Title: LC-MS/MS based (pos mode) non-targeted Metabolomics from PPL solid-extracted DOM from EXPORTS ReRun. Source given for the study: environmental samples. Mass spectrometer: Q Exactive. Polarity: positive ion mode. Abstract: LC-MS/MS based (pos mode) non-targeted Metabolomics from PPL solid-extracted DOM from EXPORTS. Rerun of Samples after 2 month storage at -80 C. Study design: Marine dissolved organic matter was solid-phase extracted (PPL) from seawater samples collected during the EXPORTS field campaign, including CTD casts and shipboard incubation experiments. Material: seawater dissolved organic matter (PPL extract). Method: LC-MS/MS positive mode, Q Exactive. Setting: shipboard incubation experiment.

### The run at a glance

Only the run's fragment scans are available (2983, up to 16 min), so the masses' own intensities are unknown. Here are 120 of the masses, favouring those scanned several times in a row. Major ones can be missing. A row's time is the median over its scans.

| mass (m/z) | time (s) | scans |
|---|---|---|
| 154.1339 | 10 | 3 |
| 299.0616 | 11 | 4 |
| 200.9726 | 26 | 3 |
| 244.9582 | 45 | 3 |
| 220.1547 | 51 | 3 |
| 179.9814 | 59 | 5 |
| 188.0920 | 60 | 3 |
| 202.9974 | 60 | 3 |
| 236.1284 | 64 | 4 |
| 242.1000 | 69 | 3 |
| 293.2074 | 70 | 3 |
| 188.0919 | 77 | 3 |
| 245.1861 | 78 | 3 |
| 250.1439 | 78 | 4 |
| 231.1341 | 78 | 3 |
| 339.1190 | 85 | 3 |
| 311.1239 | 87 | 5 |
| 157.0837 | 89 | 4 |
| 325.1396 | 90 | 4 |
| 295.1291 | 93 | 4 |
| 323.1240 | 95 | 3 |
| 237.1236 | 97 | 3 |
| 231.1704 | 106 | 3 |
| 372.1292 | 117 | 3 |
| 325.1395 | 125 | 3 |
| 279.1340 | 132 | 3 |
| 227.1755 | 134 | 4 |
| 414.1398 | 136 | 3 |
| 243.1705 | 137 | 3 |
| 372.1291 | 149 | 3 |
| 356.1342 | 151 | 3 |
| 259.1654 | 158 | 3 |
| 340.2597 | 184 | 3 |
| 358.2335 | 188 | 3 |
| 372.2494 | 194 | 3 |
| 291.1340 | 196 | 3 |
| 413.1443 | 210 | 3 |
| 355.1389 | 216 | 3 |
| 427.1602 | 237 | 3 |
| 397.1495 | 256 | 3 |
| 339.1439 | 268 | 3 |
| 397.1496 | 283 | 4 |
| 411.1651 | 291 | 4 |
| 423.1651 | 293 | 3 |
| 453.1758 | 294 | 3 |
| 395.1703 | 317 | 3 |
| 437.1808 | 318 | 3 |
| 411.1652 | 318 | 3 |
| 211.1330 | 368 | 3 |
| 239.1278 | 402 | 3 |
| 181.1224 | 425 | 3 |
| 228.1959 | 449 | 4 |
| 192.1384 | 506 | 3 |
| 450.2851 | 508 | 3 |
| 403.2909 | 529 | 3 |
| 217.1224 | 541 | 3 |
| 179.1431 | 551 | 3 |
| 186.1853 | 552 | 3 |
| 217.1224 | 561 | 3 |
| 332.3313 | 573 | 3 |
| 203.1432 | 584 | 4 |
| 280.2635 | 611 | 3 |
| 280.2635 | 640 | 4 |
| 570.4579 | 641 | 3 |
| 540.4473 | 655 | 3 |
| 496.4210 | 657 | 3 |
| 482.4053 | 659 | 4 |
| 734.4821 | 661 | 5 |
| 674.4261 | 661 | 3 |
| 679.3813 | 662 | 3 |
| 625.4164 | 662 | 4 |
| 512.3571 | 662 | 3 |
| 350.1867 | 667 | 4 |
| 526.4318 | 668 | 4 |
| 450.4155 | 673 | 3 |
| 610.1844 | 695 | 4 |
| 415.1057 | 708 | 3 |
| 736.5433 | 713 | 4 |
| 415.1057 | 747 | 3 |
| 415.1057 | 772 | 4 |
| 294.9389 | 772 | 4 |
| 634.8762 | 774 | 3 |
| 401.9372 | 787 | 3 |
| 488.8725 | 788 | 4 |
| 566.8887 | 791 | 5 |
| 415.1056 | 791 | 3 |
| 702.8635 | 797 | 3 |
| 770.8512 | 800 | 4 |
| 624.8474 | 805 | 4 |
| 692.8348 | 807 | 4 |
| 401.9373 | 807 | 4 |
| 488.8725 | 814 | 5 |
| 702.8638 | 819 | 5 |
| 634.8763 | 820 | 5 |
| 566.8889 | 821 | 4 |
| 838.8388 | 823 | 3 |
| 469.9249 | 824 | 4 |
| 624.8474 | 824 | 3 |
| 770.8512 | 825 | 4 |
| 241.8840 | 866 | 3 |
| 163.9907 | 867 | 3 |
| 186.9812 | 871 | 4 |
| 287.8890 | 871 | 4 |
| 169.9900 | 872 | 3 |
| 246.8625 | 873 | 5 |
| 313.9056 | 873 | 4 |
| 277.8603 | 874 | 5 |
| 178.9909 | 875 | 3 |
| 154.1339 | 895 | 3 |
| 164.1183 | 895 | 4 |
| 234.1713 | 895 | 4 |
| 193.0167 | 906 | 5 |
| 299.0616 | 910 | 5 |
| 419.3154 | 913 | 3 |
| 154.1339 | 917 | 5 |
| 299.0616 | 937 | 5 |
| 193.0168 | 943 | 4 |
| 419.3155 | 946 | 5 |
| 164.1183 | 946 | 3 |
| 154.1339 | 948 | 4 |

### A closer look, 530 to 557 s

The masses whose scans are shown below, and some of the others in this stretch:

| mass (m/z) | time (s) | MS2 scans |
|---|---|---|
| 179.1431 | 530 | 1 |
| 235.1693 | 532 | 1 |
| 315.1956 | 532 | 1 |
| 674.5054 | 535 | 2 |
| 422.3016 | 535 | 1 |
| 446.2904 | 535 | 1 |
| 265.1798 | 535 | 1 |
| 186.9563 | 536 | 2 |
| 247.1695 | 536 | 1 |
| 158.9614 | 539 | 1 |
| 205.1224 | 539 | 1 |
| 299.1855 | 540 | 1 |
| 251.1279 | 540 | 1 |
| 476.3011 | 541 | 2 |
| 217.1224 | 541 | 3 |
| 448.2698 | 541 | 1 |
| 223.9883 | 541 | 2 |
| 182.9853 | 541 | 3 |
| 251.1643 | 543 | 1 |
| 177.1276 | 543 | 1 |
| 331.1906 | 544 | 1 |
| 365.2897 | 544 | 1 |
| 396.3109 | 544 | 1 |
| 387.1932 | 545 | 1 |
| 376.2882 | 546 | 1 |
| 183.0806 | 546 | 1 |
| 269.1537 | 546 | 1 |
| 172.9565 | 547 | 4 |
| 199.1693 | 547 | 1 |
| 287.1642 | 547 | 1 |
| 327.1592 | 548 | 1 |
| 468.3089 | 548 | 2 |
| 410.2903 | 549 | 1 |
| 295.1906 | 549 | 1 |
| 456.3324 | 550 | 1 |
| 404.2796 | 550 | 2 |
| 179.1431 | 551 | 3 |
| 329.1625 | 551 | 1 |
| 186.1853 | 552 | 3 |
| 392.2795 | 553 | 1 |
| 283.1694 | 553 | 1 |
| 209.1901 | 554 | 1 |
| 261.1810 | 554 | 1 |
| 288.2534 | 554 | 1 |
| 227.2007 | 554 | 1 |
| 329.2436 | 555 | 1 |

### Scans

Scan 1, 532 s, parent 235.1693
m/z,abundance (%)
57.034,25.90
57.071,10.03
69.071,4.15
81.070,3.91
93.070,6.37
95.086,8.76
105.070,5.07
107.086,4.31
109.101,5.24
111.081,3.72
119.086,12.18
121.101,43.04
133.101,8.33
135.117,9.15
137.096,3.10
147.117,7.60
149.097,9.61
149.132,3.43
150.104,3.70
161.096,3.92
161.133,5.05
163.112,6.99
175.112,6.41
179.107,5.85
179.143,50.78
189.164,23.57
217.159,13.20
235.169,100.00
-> Likely formula C15H22O2 ([M+H]+, ion C15H23O2+). Estimated probability 0.88.
Peak formulas, by exact mass: 57.034 = C3H5O+ | 57.071 = C4H9+ | 69.071 = C5H9+ | 81.070 = C6H9+ | 93.070 = C7H9+ | 95.086 = C7H11+ | 105.070 = C8H9+ | 107.086 = C8H11+ | 109.101 = C8H13+ | 111.081 = C7H11O+ | 119.086 = C9H11+ | 121.101 = C9H13+ | 133.101 = C10H13+ | 135.117 = C10H15+ | 137.096 = C9H13O+ (C6H10O lost) | 147.117 = C11H15+ (C4H8O2 lost) | 149.097 = C10H13O+ (C5H10O lost) | 161.096 = C11H13O+ (C4H10O lost) | 161.133 = C12H17+ (C3H6O2 lost) | 163.112 = C11H15O+ (C4H8O lost) | 175.112 = C12H15O+ (C3H8O lost) | 179.107 = C11H15O2+ (C4H8 lost) | 179.143 = C12H19O+ (C3H4O lost) | 189.164 = C14H21+ (CH2O2 lost) | 217.159 = C15H21O+ (H2O lost) | 235.169 = precursor

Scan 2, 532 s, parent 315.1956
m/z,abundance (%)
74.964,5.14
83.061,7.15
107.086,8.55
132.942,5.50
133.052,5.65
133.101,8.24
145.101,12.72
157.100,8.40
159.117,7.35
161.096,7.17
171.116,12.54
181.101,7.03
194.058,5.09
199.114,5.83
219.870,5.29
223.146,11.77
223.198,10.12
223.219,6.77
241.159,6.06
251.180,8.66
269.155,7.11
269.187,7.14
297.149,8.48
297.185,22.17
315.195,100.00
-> Ion formula C20H27O3+; adduct and structure open.

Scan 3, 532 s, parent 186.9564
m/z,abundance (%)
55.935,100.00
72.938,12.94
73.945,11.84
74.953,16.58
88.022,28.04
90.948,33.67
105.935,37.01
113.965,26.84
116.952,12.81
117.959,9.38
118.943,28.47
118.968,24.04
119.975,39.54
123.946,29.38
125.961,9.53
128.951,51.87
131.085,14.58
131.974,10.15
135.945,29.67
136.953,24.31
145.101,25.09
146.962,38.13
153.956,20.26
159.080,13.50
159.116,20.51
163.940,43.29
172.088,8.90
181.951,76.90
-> Likely inorganic or metal-containing ion. Estimated probability 0.80.

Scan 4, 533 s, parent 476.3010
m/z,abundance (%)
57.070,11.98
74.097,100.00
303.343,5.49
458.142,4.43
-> Formula candidates: C27H42NO6+ 0.64. Assuming C27H42NO6+: assigned product ions: 74.097 C4H12N+, 57.070 C4H9+.

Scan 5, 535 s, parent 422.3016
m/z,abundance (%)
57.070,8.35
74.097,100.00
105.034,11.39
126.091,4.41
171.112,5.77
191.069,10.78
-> Formula candidates: C23H40N3O4+ 0.86. If right, neutral C23H39N3O4, [M+H]+. Assuming C23H40N3O4+: peaks explained: 171.112 C8H15N2O2+, 126.091 C7H12NO+, 105.034 C7H5O+, 74.097 C4H12N+, 57.070 C4H9+.

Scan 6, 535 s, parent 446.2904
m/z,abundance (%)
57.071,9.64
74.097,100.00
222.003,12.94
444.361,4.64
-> Best ion formula, uncertain: C26H40NO5+. This ion alone may not settle the call. Estimated probability 0.82.
Peak formulas, by exact mass: 57.071 = C4H9+ | 74.097 = C4H12N+

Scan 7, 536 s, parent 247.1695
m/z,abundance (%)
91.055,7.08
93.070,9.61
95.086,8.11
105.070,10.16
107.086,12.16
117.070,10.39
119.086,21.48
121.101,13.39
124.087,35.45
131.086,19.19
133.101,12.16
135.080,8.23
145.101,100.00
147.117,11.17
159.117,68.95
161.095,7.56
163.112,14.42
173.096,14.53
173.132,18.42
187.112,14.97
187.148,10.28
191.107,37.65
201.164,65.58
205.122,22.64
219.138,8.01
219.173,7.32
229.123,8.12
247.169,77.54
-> Ion formula C16H23O2+; adduct and structure open. Estimated probability 1.00.
Peak formulas, by exact mass: 91.055 = C7H7+ | 93.070 = C7H9+ | 95.086 = C7H11+ | 105.070 = C8H9+ | 107.086 = C8H11+ | 117.070 = C9H9+ | 119.086 = C9H11+ | 121.101 = C9H13+ | 131.086 = C10H11+ | 133.101 = C10H13+ | 135.080 = C9H11O+ | 145.101 = C11H13+ | 147.117 = C11H15+ | 159.117 = C12H15+ (C4H8O2 lost) | 163.112 = C11H15O+ (C5H8O lost) | 173.096 = C12H13O+ (C4H10O lost) | 173.132 = C13H17+ (C3H6O2 lost) | 187.112 = C13H15O+ (C3H8O lost) | 187.148 = C14H19+ (C2H4O2 lost) | 191.107 = C12H15O2+ (C4H8 lost) | 201.164 = C15H21+ (CH2O2 lost) | 205.122 = C13H17O2+ (C3H6 lost) | 219.138 = C14H19O2+ (C2H4 lost) | 247.169 = precursor

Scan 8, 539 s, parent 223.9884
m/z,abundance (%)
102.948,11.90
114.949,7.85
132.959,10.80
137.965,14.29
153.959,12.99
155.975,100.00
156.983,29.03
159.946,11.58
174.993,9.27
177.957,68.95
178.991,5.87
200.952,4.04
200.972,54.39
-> Likely inorganic or metal-containing ion. Estimated probability 0.80.

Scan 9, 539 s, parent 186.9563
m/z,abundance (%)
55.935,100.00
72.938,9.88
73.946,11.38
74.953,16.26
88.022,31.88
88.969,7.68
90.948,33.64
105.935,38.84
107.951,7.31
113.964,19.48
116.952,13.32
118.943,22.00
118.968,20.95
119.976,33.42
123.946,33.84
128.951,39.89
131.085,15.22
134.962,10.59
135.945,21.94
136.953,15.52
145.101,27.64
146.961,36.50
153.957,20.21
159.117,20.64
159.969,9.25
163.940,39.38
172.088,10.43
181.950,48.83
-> Likely inorganic or metal-containing ion. Estimated probability 0.80.

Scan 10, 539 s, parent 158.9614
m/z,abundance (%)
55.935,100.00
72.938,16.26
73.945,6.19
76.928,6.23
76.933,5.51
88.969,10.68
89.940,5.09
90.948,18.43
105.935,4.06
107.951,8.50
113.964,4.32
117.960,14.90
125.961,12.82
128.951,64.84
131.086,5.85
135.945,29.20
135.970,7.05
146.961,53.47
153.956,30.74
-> Likely salt cluster ion. Estimated probability 0.80.

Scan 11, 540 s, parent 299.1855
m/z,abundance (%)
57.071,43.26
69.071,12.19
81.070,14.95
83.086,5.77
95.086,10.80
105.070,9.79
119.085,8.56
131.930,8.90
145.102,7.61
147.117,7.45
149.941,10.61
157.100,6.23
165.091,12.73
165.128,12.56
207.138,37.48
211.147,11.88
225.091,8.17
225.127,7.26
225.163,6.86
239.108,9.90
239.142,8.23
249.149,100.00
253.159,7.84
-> Best ion formula, uncertain: C16H27O5+. This ion alone may not settle the call. Estimated probability 0.78.
Peak formulas, by exact mass: 57.071 = C4H9+ | 69.071 = C5H9+ | 81.070 = C6H9+ | 83.086 = C6H11+ | 95.086 = C7H11+ | 105.070 = C8H9+ | 119.085 = C9H11+ | 145.102 = C11H13+ | 147.117 = C11H15+ | 165.091 = C10H13O2+ | 165.128 = C11H17O+ | 207.138 = C13H19O2+ (C3H8O3 lost) | 249.149 = C15H21O3+

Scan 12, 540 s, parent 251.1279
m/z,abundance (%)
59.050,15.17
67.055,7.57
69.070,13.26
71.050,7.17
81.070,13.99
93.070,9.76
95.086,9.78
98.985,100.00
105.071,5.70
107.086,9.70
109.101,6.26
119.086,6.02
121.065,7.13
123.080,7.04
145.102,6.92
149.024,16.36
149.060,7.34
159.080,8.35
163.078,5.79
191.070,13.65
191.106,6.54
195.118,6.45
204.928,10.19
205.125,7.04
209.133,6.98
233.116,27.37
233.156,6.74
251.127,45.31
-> Ion formula C14H19O4+; adduct and structure open.

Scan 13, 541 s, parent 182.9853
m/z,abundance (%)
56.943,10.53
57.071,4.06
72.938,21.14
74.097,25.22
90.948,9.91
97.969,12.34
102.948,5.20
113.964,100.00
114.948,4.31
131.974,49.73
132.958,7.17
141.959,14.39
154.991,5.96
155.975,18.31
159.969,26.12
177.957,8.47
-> Likely inorganic or metal-containing ion. Estimated probability 0.80.

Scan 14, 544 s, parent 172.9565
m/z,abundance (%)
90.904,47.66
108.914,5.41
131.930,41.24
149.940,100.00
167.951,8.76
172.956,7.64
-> Likely inorganic or metal-containing ion. Estimated probability 0.80.

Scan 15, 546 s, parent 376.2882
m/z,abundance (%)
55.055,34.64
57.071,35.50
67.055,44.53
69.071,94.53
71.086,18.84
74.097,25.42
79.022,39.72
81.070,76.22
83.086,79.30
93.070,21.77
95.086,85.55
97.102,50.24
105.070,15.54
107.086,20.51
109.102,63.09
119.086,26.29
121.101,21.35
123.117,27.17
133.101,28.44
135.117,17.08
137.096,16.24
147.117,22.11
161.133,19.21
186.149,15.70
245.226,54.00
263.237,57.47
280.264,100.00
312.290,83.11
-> By mass alone: 161.133 C12H17+, 147.117 C11H15+, 137.096 C9H13O+, 135.117 C10H15+, 133.101 C10H13+, 123.117 C9H15+, 121.101 C9H13+, 119.086 C9H11+, 109.102 C8H13+, 107.086 C8H11+, 105.070 C8H9+, 97.102 C7H13+, 95.086 C7H11+, 93.070 C7H9+, 83.086 C6H11+, 81.070 C6H9+, 74.097 C4H12N+.

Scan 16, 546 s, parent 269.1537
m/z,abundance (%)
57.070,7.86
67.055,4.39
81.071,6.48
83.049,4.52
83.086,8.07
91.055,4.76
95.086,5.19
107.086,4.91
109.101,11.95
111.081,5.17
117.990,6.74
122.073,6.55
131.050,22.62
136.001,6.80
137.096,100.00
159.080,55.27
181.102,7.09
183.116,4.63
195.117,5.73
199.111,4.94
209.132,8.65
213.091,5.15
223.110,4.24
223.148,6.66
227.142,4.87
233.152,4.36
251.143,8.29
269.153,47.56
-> Ion formula C18H21O2+; adduct and structure open. Estimated probability 0.99.
Peak formulas, by exact mass: 57.070 = C4H9+ | 67.055 = C5H7+ | 81.071 = C6H9+ | 83.049 = C5H7O+ | 83.086 = C6H11+ | 91.055 = C7H7+ | 95.086 = C7H11+ | 107.086 = C8H11+ | 109.101 = C8H13+ | 111.081 = C7H11O+ | 131.050 = C9H7O+ | 137.096 = C9H13O+ | 159.080 = C11H11O+ | 181.102 = C14H13+ (C4H8O2 lost) | 195.117 = C15H15+ (C3H6O2 lost) | 209.132 = C16H17+ (C2H4O2 lost) | 213.091 = C14H13O2+ (C4H8 lost) | 223.148 = C17H19+ (CH2O2 lost) | 251.143 = C18H19O+ (H2O lost) | 269.153 = precursor

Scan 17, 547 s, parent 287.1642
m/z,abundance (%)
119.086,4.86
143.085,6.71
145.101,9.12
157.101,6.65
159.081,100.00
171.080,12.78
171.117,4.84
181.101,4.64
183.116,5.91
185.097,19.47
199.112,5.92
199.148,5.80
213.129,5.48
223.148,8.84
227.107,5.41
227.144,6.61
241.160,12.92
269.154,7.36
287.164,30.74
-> Ion formula C18H23O3+; adduct and structure open. Estimated probability 1.00. Likely class: Prenol lipids.
Peak formulas, by exact mass: 119.086 = C9H11+ | 143.085 = C11H11+ | 145.101 = C11H13+ | 157.101 = C12H13+ | 159.081 = C11H11O+ | 171.080 = C12H11O+ | 171.117 = C13H15+ | 181.101 = C14H13+ | 183.116 = C14H15+ | 185.097 = C13H13O+ | 199.112 = C14H15O+ (C4H8O2 lost) | 199.148 = C15H19+ (C3H4O3 lost) | 223.148 = C17H19+ (CH2O2 + H2O lost) | 227.107 = C15H15O2+ (C3H8O lost) | 227.144 = C16H19O+ (C2H4O2 lost) | 241.160 = C17H21O+ (CH2O2 lost) | 269.154 = C18H21O2+ (H2O lost) | 287.164 = precursor

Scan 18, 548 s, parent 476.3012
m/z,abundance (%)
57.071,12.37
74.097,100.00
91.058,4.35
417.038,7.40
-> Best ion formula, uncertain: C27H42NO6+. This scan alone may not settle the call. Estimated probability 0.77.
Peak formulas, by exact mass: 57.071 = C4H9+

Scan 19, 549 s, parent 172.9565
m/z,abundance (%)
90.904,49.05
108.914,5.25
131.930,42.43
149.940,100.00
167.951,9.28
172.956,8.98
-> Likely inorganic or metal-containing ion. Estimated probability 0.80.

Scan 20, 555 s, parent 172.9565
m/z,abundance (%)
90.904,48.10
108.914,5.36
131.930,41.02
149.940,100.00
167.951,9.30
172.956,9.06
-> Likely inorganic or metal-containing ion. Estimated probability 0.80.

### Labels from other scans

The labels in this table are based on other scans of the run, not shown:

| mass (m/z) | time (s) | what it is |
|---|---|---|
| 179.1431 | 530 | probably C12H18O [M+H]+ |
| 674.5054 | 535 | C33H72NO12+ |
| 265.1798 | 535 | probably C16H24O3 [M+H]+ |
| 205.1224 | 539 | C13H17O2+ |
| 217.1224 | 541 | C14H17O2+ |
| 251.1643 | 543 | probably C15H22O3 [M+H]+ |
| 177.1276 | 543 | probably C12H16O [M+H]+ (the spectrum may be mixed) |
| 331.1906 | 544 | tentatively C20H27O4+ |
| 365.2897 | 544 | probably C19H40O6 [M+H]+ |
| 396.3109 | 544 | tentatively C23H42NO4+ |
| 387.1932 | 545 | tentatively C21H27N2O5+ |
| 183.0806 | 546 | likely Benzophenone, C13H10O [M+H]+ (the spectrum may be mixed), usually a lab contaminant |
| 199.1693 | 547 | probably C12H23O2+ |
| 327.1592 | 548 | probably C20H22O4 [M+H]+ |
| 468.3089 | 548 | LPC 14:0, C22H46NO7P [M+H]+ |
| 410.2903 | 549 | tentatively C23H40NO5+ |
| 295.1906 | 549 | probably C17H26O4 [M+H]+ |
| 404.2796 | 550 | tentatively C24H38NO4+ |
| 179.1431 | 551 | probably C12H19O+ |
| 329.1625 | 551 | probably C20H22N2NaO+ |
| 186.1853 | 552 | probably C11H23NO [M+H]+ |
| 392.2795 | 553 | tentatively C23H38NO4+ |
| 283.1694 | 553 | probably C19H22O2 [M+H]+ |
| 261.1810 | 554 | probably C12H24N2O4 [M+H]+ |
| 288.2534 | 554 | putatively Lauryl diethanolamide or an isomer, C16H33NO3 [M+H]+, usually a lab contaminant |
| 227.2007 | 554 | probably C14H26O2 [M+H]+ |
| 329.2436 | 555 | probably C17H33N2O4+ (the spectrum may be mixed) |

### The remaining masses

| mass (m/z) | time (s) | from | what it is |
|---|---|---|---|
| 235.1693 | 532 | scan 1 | probably C15H22O2 [M+H]+ |
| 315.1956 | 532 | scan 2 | probably C20H27O3+ |
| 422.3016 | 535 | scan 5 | not assigned |
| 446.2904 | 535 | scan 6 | tentatively C26H40NO5+ |
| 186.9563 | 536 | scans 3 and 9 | probably an inorganic or metal-containing ion |
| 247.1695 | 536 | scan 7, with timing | probably [M+H-H2O]+ of the molecule that gives 265.1798 (C16H24O3) |
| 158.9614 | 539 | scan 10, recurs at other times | probably a salt cluster ion (perhaps background, or a peak's tail) |
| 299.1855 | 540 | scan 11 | tentatively C16H27O5+ |
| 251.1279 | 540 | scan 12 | probably C14H19O4+ |
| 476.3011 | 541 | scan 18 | tentatively C27H42NO6+ |
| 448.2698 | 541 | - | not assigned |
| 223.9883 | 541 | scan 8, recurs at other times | probably an inorganic or metal-containing ion (perhaps background, or a peak's tail) |
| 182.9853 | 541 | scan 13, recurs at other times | probably an inorganic or metal-containing ion (perhaps background, or a peak's tail) |
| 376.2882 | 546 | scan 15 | not assigned |
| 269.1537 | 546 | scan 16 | C18H21O2+ |
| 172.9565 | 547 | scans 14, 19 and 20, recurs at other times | probably an inorganic or metal-containing ion (perhaps background, or a peak's tail) |
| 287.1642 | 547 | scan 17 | C18H23O3+ |
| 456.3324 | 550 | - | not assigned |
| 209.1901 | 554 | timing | probably [M+H-H2O]+ of the molecule that gives 227.2007 (C14H26O2) |

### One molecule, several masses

- At 535 s, 2 masses probably come from one molecule, C16H24O3: 265.1798 [M+H]+ and 247.1695 [M+H-H2O]+.
- At 554 s, 2 masses probably come from one molecule, C14H26O2: 227.2007 [M+H]+ and 209.1901 [M+H-H2O]+.